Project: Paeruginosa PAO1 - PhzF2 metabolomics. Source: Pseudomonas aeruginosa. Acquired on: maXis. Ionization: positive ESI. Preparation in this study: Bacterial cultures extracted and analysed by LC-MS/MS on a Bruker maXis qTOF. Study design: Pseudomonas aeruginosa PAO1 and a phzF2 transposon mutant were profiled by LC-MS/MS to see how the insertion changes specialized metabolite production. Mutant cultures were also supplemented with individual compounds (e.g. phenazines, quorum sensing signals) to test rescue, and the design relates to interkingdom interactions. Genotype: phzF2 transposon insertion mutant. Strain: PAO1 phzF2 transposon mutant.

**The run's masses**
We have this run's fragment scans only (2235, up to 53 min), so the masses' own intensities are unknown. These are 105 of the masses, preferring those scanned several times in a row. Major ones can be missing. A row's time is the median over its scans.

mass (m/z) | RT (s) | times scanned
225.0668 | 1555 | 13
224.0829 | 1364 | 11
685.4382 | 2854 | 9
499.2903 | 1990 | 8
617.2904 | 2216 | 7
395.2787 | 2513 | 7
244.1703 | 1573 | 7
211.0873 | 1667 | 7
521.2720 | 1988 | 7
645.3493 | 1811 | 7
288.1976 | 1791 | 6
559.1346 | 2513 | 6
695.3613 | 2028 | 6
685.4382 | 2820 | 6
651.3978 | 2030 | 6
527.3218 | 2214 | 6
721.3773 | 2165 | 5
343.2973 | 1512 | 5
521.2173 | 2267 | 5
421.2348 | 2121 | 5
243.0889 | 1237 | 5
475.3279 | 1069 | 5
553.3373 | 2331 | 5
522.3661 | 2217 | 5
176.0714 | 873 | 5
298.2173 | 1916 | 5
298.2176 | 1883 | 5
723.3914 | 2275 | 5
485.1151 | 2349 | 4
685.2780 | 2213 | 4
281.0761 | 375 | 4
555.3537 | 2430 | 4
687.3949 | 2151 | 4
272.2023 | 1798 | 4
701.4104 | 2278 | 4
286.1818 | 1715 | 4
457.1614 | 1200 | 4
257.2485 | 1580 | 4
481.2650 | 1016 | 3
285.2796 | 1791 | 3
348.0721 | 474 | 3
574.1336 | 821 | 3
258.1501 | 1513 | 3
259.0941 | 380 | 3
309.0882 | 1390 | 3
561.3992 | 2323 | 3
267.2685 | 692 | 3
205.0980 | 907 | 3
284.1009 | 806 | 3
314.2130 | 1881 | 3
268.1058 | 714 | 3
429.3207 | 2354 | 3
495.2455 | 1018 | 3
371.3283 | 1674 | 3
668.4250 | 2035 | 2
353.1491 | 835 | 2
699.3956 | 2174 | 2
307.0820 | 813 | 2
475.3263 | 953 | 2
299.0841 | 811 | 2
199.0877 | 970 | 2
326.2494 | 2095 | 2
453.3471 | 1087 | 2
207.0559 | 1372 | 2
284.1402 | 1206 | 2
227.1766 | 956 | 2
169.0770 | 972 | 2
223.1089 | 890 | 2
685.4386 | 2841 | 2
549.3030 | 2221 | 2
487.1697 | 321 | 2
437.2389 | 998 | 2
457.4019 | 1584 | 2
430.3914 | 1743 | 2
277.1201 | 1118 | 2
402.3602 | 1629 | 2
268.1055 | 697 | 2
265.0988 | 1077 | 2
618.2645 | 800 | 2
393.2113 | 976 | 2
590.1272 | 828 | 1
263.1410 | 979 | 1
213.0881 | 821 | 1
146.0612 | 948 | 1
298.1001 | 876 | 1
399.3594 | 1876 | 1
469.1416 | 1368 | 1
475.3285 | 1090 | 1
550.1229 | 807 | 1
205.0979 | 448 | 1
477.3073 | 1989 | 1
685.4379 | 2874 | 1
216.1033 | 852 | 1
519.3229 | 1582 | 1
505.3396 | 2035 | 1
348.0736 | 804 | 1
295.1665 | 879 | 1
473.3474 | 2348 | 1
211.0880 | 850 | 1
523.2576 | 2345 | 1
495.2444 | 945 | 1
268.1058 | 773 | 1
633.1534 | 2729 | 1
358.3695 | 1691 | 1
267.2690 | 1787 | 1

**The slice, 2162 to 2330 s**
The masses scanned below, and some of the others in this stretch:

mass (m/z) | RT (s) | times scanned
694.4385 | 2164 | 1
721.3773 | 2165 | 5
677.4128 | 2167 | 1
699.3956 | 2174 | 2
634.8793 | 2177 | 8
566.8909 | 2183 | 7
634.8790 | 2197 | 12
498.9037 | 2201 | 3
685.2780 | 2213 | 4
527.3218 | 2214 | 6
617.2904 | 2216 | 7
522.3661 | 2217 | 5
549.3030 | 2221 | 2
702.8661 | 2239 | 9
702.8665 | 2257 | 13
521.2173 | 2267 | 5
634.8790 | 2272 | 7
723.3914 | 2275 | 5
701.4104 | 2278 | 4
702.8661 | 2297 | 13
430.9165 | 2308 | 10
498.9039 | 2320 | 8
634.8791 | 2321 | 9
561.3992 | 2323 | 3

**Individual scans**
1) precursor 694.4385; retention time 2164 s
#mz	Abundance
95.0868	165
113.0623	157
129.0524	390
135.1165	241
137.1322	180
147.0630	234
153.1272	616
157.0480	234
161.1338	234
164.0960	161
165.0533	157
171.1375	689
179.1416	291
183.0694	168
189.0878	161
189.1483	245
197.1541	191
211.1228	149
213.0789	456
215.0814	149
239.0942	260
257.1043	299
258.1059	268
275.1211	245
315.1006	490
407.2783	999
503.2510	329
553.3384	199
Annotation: Ion formula probably C34H64NO13+. A better scan would help confirm this. (p = 0.75).
Assigned peaks: m/z 95.0868 C7H11+; m/z 135.1165 C10H15+; m/z 137.1322 C10H17+; m/z 153.1272 C10H17O+; m/z 161.1338 C12H17+; m/z 165.0533 C9H9O3+; m/z 171.1375 C10H19O2+; m/z 179.1416 C12H19O+; m/z 189.1483 C10H21O3+; m/z 197.1541 C12H21O2+; m/z 315.1006 C21H15O3+

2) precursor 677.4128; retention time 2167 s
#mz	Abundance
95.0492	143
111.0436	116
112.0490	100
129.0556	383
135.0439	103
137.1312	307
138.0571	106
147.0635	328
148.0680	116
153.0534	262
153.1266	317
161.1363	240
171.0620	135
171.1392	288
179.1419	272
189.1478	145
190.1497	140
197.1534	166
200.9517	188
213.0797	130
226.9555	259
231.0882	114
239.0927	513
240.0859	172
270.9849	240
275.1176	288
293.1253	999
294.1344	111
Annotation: Ion C34H61O13+, likely [M+H]+ of C34H60O13; structure open. (p = 0.75).
Structure candidates for C34H60O13 [M+H]+, most likely first: CCCCCCCC=CC(CC(=O)O)OC(=O)CC(CCCCCCC)OC1OC(C)C(O)C(O)C1OC1OC(C)C(O)C(O)C1O (in silico) 0.10; CCCCCC=CCCC(CC(=O)OC(CCCCCCC)CC(=O)O)OC1OC(C)C(O)C(O)C1OC1OC(C)C(O)C(O)C1O 0.03; none of these 0.87
Assigned peaks: m/z 95.0492 C6H7O+; m/z 111.0436 C6H7O2+; m/z 129.0556 C6H9O3+; m/z 135.0439 C8H7O2+; m/z 137.1312 C10H17+; m/z 153.0534 C8H9O3+; m/z 153.1266 C10H17O+; m/z 171.1392 C10H19O2+; m/z 179.1419 C12H19O+; m/z 189.1478 C10H21O3+; m/z 197.1534 C12H21O2+; m/z 231.0882 C10H15O6+; m/z 239.0927 C12H15O5+; m/z 293.1253 C12H21O8+

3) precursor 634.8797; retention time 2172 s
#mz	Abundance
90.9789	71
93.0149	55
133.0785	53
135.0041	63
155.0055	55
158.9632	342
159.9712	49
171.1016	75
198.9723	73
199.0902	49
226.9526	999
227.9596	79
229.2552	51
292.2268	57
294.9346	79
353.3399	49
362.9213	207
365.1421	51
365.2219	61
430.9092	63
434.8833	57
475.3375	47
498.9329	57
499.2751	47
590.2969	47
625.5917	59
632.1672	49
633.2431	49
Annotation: Likely salt cluster ion. (p = 0.80)

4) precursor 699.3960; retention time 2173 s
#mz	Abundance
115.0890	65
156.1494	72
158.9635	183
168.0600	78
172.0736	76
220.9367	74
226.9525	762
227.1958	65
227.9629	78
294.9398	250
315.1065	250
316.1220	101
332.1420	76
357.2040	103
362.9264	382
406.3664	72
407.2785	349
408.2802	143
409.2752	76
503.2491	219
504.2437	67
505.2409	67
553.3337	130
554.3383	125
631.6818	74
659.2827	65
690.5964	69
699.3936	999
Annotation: The ion is C34H60NaO13+. A better scan would help confirm this.

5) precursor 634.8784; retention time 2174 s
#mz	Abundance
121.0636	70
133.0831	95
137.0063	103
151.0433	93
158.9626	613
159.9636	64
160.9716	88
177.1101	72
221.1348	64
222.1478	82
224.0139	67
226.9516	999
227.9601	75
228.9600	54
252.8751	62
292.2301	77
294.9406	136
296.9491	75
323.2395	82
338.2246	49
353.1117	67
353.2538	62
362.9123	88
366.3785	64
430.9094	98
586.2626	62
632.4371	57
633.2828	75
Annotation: Likely salt cluster ion. A better scan would help confirm this. (p = 0.78)

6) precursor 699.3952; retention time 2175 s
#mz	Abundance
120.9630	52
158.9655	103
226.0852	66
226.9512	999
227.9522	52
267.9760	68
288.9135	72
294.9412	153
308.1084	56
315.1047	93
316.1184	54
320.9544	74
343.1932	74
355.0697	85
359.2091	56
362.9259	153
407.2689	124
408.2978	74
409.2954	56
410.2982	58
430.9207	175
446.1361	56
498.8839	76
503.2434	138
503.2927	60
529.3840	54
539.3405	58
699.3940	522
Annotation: Ion formula probably C34H60NaO13+. A better scan would help confirm this. Much of the strong signal is not assigned to this ion.

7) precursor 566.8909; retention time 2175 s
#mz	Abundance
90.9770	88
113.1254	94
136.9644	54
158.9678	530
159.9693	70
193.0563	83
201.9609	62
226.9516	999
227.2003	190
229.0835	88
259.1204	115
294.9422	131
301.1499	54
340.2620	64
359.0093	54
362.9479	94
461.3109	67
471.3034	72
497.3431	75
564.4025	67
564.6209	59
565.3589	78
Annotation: Likely salt cluster ion. A better scan would help confirm this. (p = 0.84)

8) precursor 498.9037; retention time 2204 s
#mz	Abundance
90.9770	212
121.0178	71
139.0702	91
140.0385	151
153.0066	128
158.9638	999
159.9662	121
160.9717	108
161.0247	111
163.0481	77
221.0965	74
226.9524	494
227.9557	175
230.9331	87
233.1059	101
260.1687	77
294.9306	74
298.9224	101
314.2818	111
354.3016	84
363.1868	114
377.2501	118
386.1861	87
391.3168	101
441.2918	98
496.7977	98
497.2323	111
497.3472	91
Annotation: Likely salt cluster ion. A better scan would help confirm this. (p = 0.78)

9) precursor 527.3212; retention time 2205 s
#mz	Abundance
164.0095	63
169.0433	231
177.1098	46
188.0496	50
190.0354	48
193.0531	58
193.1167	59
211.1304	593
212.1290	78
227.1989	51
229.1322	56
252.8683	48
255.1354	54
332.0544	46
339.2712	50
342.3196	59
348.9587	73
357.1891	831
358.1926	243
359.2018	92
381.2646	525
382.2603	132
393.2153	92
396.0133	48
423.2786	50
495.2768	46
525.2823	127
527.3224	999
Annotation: [M+Na]+ of C26H48O9; probably Rha-C10-C10, CCCCCCCC(CC(=O)O)OC(=O)CC(CCCCCCC)OC1OC(C)C(O)C(O)C1O or a near isomer. (p = 0.76). Class: Fatty Acyls.
Assigned peaks: m/z 211.1304 C10H20NaO3+; m/z 227.1989 C14H27O2+; m/z 339.2712 C24H35O+; m/z 359.2018 C16H32NaO7+; m/z 393.2153 C18H33O9+; m/z 423.2786 C24H39O6+; m/z 527.3224 C26H48NaO9+ (precursor)

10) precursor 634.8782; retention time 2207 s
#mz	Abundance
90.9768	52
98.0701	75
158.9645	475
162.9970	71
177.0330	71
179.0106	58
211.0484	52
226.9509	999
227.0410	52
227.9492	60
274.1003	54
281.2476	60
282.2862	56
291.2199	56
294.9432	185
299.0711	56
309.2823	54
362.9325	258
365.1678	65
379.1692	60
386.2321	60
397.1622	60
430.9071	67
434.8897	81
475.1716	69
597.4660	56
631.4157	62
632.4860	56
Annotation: Likely salt cluster ion. A better scan would help confirm this. (p = 0.78)

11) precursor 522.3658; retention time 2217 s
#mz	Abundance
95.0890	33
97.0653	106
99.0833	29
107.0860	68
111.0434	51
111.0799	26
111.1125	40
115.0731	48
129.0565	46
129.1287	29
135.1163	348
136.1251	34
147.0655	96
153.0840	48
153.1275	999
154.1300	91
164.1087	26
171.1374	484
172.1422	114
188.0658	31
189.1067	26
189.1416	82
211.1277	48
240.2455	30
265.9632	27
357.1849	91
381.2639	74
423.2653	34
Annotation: Elutes with scan 9, and the two masses fit one molecule, C26H48O9, as [M+Na]+ there and [M+NH4]+ here. Tentatively Rha-C10-C10, CCCCCCCC(CC(=O)O)OC(=O)CC(CCCCCCC)OC1OC(C)C(O)C(O)C1O or a related isomer (C26H48O9, [M+NH4]+). (p = 0.68). Class: Fatty Acyls.
Assigned peaks: m/z 97.0653 C6H9O+; m/z 107.0860 C8H11+; m/z 111.0434 C6H7O2+; m/z 135.1163 C10H15+; m/z 147.0655 C6H11O4+; m/z 153.1275 C10H17O+; m/z 171.1374 C10H19O2+

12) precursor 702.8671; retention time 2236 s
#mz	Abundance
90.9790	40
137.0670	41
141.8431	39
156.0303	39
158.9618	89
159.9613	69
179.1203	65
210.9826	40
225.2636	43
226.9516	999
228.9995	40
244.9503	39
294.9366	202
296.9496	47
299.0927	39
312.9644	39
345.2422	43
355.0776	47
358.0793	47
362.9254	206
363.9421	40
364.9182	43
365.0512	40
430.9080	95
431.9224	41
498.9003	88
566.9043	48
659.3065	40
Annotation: Likely salt cluster ion. A better scan would help confirm this. (p = 0.80)

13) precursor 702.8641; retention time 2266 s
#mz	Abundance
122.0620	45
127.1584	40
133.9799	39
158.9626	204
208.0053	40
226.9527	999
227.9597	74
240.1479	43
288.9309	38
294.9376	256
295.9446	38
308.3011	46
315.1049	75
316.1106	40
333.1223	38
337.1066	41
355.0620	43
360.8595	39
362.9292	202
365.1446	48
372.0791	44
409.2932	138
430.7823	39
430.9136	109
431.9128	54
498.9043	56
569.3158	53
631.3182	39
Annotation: Likely salt cluster ion. A better scan would help confirm this. (p = 0.80)

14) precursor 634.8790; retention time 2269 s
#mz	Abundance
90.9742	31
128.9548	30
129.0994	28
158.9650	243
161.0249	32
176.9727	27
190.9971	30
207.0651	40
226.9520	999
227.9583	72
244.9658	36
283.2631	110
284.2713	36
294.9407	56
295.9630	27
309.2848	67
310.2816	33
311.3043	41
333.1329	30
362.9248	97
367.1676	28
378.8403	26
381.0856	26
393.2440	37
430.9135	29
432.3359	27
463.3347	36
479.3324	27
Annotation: Likely salt cluster ion. A better scan would help confirm this. (p = 0.78)

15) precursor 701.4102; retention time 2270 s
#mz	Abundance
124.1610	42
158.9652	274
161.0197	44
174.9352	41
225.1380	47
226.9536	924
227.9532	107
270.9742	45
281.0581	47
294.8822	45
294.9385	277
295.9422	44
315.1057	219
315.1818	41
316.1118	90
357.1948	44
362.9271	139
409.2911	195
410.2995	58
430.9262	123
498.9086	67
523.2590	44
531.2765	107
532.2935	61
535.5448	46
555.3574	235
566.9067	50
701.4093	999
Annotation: The ion is C34H62NaO13+. A better scan would help confirm this.

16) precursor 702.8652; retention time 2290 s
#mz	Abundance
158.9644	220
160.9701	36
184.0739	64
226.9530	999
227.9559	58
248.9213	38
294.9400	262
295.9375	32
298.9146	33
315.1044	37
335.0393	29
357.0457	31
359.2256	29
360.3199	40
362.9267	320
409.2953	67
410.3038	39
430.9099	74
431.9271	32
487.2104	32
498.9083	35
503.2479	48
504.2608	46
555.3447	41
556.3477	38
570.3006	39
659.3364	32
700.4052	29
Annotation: Likely salt cluster ion. A better scan would help confirm this. (p = 0.77)

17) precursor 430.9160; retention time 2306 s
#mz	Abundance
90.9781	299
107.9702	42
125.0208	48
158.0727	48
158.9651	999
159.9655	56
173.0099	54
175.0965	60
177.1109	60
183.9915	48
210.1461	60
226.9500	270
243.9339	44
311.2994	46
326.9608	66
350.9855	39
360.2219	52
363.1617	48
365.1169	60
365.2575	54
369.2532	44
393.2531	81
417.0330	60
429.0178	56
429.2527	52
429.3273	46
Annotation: Likely salt cluster ion. (p = 0.80)

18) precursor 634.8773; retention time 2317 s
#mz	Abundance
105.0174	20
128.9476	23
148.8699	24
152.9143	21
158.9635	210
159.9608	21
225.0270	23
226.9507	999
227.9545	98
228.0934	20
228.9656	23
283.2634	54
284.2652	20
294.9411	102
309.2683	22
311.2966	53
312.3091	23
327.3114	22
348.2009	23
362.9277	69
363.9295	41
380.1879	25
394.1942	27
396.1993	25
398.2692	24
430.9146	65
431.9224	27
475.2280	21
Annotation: Likely salt cluster ion. A better scan would help confirm this. (p = 0.78)

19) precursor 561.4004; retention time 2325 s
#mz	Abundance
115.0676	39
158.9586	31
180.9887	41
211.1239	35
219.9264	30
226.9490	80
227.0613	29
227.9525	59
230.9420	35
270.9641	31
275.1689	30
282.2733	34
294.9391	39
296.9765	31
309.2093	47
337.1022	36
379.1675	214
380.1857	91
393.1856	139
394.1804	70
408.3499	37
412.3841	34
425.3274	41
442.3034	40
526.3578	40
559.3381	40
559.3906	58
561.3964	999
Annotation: Precursor loses H2O + NH3 to 526.3578.

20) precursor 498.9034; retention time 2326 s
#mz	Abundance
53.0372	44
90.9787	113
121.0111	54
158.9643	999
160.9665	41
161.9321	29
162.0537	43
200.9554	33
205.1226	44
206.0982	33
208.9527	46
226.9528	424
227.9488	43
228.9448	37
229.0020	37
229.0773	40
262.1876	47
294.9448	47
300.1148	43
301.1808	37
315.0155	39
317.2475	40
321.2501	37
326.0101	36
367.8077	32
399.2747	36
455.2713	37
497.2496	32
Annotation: Likely salt cluster ion. (p = 0.80)

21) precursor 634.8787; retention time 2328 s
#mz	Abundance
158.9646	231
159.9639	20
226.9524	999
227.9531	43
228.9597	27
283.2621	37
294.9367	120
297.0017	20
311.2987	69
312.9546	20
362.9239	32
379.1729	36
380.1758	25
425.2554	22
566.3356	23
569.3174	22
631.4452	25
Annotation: Likely salt cluster ion. (p = 0.80)

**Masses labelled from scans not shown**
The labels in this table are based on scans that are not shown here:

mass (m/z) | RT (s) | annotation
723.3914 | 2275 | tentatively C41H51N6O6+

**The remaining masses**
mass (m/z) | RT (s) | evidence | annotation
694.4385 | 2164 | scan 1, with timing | probably [M+NH4]+ of the molecule that gives 677.4128 (C34H60O13)
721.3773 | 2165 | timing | probably [M+2Na-H]+ of the molecule that gives 677.4128 (C34H60O13)
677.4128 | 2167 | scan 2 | probably C34H60O13 [M+H]+
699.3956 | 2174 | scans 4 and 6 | probably C34H60NaO13+
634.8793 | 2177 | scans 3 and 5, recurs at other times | probably a salt cluster ion (perhaps background, or a peak's tail)
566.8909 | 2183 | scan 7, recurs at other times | probably a salt cluster ion (perhaps background, or a peak's tail)
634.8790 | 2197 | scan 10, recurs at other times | probably a salt cluster ion (perhaps background, or a peak's tail)
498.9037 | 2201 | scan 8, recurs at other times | probably a salt cluster ion (perhaps background, or a peak's tail)
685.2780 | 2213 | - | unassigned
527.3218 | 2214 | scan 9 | likely Rha-C10-C10 or an isomer, C26H48O9 [M+Na]+
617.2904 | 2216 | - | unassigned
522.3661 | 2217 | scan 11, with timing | probably [M+NH4]+ of the molecule that gives 527.3218 (likely Rha-C10-C10 or an isomer)
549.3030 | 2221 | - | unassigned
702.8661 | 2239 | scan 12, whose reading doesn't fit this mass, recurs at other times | unassigned (perhaps background, or a peak's tail)
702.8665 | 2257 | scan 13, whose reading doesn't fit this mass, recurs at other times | unassigned (perhaps background, or a peak's tail)
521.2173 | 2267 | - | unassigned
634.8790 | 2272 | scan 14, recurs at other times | probably a salt cluster ion (perhaps background, or a peak's tail)
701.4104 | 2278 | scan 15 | probably C34H62NaO13+
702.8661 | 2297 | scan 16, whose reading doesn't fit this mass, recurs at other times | unassigned (perhaps background, or a peak's tail)
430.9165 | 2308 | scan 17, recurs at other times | probably a salt cluster ion (perhaps background, or a peak's tail)
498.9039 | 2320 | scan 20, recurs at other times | probably a salt cluster ion (perhaps background, or a peak's tail)
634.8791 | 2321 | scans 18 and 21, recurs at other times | probably a salt cluster ion (perhaps background, or a peak's tail)
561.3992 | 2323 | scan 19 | unassigned

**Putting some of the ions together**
- At 2167 s, 3 masses probably come from one molecule, C34H60O13: 677.4128 [M+H]+, 694.4385 [M+NH4]+ and 721.3773 [M+2Na-H]+.
- At 2214 s, 2 masses probably come from one molecule, likely Rha-C10-C10 or an isomer (C26H48O9): 527.3218 [M+Na]+ and 522.3661 [M+NH4]+.